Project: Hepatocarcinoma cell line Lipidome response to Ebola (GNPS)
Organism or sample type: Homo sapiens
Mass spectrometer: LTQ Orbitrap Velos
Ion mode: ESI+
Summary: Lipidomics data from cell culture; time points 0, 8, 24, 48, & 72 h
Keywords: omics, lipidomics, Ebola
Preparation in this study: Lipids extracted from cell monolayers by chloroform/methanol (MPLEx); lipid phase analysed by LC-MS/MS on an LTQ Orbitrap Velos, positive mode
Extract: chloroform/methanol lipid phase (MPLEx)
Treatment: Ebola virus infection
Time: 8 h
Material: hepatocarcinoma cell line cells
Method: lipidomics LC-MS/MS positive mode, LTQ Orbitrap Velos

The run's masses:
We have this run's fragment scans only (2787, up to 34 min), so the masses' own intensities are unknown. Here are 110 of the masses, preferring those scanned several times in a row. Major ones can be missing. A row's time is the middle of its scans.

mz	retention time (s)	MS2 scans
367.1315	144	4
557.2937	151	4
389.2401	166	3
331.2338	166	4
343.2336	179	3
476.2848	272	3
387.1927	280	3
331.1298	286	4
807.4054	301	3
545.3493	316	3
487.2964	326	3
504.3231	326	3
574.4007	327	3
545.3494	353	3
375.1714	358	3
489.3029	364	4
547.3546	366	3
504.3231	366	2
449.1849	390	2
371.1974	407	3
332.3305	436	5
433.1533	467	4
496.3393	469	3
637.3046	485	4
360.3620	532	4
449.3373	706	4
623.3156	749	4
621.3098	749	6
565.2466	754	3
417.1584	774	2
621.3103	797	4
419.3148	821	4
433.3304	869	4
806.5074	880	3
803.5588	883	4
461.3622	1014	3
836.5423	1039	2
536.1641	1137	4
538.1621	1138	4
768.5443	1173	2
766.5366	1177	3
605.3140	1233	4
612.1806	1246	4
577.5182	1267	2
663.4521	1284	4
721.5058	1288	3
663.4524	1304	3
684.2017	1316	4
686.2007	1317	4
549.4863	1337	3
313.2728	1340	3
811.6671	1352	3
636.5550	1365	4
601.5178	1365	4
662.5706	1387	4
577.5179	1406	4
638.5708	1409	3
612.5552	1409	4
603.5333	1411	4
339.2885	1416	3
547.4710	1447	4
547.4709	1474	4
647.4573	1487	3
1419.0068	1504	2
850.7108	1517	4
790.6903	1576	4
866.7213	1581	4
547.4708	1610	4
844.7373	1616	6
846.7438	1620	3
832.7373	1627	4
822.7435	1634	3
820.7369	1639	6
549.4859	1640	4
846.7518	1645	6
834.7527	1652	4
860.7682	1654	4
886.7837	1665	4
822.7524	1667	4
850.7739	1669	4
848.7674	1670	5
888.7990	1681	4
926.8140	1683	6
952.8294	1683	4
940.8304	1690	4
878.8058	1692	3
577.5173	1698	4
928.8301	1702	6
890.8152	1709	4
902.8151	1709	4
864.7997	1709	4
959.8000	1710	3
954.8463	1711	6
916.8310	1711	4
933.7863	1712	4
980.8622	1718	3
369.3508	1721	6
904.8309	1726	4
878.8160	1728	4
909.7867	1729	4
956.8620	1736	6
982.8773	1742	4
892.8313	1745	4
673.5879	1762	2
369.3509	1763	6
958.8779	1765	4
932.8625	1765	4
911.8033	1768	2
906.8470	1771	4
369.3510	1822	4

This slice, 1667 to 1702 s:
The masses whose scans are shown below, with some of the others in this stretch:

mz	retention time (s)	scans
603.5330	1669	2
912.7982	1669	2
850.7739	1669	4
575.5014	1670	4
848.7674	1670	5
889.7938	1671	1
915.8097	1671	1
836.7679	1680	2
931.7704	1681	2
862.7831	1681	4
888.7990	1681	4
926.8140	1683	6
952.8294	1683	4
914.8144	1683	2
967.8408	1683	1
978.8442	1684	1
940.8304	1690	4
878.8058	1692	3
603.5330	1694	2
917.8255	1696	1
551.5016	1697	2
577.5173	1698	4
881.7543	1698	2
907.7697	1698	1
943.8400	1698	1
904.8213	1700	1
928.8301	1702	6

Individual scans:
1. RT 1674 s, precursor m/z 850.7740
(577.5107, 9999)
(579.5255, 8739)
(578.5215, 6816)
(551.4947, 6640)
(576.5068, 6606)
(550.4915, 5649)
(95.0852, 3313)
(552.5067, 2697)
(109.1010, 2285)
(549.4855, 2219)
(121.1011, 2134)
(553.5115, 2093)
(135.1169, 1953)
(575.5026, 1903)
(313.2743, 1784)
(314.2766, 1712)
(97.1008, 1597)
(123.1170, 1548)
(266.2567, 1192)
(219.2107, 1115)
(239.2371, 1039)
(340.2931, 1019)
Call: Tentative composition C53H102NO6+. The selected precursor is its M+2 isotope peak.

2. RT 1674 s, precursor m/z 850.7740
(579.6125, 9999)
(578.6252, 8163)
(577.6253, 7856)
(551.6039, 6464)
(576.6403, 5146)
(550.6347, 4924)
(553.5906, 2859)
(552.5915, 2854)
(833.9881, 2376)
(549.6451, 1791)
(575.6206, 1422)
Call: Tentative composition C53H102NO6+. The selected precursor is its M+2 isotope peak.

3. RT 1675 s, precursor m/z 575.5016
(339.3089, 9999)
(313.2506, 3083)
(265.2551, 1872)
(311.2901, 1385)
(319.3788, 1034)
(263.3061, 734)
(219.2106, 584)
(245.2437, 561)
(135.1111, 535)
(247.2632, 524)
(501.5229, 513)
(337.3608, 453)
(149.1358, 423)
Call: Tentative composition C37H67O4+. Some main peaks are unassigned, so the spectrum may be mixed.

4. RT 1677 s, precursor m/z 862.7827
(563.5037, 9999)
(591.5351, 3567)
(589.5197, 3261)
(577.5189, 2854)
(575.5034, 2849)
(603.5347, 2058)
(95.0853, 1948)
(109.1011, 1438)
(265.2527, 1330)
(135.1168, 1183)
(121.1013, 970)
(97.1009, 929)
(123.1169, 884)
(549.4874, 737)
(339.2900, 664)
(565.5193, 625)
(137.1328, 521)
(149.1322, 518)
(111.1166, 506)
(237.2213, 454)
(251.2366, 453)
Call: Lipid: TG 51:2 (C54H100O6, [M+NH4]+).
Assigned peaks: 603.5347 C39H71O4+; 591.5351 C38H71O4+; 589.5197 C38H69O4+; 577.5189 C37H69O4+; 575.5034 C37H67O4+; 565.5193 C36H69O4+; 563.5037 C36H67O4+; 549.4874 C35H65O4+; 339.2900 C21H39O3+; 265.2527 C18H33O+; 251.2366 C17H31O+; 237.2213 C16H29O+; 149.1322 C11H17+; 137.1328 C10H17+; 135.1168 C10H15+; 123.1169 C9H15+; 121.1013 C9H13+; 111.1166 C8H15+; 109.1011 C8H13+; 97.1009 C7H13+; 95.0853 C7H11+

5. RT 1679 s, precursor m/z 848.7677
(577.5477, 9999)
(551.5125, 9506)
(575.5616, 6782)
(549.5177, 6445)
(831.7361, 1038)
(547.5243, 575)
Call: Ion formula C53H102NO6+; adduct and structure open. A better scan would help confirm this.

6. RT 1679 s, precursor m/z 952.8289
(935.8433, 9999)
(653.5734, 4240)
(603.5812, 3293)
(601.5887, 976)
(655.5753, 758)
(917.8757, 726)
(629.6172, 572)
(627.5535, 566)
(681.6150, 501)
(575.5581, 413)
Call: Tentative composition C61H110NO6+. A better scan would help confirm this. Some main peaks are unassigned, so the spectrum may be mixed.

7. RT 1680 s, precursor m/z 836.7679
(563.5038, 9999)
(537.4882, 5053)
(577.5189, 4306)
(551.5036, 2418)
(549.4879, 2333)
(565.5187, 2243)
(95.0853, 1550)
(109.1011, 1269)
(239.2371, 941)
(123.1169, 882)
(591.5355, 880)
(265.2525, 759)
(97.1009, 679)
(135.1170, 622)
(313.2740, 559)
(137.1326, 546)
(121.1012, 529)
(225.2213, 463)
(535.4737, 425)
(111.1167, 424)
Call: [M+NH4]+ of TG 49:1, C52H98O6 (rule-based lipid annotation).
Assigned peaks: 591.5355 C38H71O4+; 577.5189 C37H69O4+; 565.5187 C36H69O4+; 563.5038 C36H67O4+; 551.5036 C35H67O4+; 549.4879 C35H65O4+; 537.4882 C34H65O4+; 535.4737 C34H63O4+; 313.2740 C19H37O3+; 265.2525 C18H33O+; 239.2371 C16H31O+; 225.2213 C15H29O+; 137.1326 C10H17+; 135.1170 C10H15+; 123.1169 C9H15+; 121.1012 C9H13+; 111.1167 C8H15+; 109.1011 C8H13+; 97.1009 C7H13+; 95.0853 C7H11+

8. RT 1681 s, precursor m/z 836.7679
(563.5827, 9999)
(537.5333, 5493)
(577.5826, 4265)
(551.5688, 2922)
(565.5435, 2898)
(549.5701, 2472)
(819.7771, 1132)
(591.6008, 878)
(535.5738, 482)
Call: Tentative composition C52H102NO6+.

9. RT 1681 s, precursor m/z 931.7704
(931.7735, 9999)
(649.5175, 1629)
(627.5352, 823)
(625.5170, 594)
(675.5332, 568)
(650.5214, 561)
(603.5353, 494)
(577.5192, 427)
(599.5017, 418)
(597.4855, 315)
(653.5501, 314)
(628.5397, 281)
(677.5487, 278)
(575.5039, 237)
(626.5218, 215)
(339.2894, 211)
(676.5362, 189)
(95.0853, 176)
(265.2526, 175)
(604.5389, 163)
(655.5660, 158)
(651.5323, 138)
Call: Ion C59H104NaO6+, likely [M+Na]+ of C59H104O6; structure open. Class: Glycerolipids.
Assigned peaks: 931.7735 precursor; 675.5332 C43H72NaO4+; 627.5352 C41H71O4+; 603.5353 C39H71O4+; 597.4855 C37H66NaO4+; 577.5192 C37H69O4+; 575.5039 C37H67O4+; 339.2894 C21H39O3+; 265.2526 C18H33O+; 95.0853 C7H11+

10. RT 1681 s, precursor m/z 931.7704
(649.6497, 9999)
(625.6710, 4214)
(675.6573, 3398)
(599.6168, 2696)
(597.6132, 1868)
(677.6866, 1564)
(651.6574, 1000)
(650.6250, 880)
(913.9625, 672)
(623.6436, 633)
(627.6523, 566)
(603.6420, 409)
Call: Ion formula C59H104NaO6+; adduct and structure open. A better scan would help confirm this.

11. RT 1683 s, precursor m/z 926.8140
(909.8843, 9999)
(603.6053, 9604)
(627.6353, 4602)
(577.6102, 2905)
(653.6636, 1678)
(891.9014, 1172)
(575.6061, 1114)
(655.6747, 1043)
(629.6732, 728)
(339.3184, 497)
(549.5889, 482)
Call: Comes out with scan 9, and together they fit one molecule, C59H104O6, as [M+Na]+ there and [M+NH4]+ here. The ion is then C59H108NO6+.

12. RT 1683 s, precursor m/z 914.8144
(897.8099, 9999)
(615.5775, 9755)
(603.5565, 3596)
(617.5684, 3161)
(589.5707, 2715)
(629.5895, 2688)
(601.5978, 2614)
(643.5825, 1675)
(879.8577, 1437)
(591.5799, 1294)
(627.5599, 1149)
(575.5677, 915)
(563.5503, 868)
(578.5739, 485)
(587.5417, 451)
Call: Tentative composition C58H108NO6+.

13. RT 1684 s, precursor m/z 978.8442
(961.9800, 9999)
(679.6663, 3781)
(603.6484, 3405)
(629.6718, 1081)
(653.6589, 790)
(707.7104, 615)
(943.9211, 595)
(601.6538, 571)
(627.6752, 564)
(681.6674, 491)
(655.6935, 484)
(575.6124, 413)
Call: Tentative composition C63H112NO6+. Some main peaks are unassigned, so the spectrum may be mixed.

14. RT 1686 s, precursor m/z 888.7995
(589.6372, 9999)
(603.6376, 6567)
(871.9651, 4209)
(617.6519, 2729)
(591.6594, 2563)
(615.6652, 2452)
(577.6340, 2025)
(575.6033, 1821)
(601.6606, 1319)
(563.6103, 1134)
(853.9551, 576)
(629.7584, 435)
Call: Tentative composition C56H106NO6+.

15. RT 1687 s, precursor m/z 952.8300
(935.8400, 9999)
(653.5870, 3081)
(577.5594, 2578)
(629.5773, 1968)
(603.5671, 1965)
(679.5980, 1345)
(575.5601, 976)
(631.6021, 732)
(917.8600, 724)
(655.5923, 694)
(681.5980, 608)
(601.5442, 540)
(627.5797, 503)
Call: Tentative composition C61H110NO6+. A better scan would help confirm this.

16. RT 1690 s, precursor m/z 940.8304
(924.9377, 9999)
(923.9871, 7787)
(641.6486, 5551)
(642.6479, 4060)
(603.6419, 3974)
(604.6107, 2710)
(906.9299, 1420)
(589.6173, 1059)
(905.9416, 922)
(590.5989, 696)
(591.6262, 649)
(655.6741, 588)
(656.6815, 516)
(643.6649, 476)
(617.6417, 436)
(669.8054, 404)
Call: Tentative composition C60H110NO6+. A better scan would help confirm this. Some main peaks are unassigned, so the spectrum may be mixed.

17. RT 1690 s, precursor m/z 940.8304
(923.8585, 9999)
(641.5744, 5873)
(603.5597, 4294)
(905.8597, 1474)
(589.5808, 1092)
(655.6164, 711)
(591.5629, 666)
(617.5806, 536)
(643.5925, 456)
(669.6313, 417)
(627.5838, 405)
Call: Tentative composition C60H110NO6+. A better scan would help confirm this. Some main peaks are unassigned, so the spectrum may be mixed.

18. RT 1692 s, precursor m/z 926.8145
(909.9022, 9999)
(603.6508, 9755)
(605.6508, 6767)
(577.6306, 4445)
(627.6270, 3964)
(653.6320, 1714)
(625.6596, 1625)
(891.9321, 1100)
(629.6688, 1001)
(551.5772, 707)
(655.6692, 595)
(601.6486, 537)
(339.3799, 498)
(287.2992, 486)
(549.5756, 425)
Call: Comes out with scan 9, and the two masses fit one molecule, C59H104O6, as [M+Na]+ there and [M+NH4]+ here. That would make the ion C59H108NO6+.

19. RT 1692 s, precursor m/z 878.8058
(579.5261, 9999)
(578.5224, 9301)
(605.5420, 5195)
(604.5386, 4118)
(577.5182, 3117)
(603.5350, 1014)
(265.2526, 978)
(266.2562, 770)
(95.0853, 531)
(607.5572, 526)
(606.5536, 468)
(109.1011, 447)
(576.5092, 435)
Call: Ion formula C55H106NO6+; adduct and structure open. The selected precursor is its M+2 isotope peak.

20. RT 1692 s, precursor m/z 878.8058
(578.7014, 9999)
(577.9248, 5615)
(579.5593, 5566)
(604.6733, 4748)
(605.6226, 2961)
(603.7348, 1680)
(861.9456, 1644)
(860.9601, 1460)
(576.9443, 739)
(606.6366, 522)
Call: Tentative composition C55H106NO6+. The selected precursor is its M+2 isotope peak.

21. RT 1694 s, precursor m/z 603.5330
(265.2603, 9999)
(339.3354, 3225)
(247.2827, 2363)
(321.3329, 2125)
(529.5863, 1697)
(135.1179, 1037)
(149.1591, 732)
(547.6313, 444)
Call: Tentative composition C39H71O4+. Some main peaks are unassigned, so the spectrum may be mixed.

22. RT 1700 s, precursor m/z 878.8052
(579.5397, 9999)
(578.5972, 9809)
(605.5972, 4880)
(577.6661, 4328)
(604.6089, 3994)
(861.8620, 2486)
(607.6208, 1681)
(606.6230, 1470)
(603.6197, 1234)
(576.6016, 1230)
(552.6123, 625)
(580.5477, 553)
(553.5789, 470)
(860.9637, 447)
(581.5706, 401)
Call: Tentative composition C55H106NO6+. The selected precursor is its M+2 isotope peak.

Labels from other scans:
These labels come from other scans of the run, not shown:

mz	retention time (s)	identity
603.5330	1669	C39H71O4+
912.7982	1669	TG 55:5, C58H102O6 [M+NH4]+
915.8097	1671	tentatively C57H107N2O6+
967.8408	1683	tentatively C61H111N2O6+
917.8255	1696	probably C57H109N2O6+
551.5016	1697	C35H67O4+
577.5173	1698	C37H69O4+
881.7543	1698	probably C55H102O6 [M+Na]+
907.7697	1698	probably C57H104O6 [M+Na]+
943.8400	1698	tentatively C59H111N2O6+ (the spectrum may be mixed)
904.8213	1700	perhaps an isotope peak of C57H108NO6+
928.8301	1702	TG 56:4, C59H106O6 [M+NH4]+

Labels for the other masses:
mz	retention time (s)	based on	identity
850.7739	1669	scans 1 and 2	perhaps an isotope peak of C53H102NO6+
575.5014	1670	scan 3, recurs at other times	tentatively C37H67O4+ (the spectrum may be mixed) (perhaps background, or a peak's tail)
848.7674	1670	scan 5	probably C53H102NO6+
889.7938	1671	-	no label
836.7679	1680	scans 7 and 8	TG 49:1, C52H98O6 [M+NH4]+
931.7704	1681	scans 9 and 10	probably C59H104O6 [M+Na]+
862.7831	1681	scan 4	TG 51:2, C54H100O6 [M+NH4]+
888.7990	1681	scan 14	tentatively C56H106NO6+
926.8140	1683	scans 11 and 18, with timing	probably [M+NH4]+ of the molecule that gives 931.7704 (C59H104O6)
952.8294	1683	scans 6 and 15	tentatively C61H110NO6+ (the spectrum may be mixed)
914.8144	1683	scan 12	tentatively C58H108NO6+
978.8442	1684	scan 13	tentatively C63H112NO6+ (the spectrum may be mixed)
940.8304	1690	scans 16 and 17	tentatively C60H110NO6+ (the spectrum may be mixed)
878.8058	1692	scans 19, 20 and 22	perhaps an isotope peak of C55H106NO6+
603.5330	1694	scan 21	tentatively C39H71O4+ (the spectrum may be mixed)

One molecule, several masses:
- At 1681 s, 2 masses probably come from one molecule, C59H104O6: 931.7704 [M+Na]+ and 926.8140 [M+NH4]+.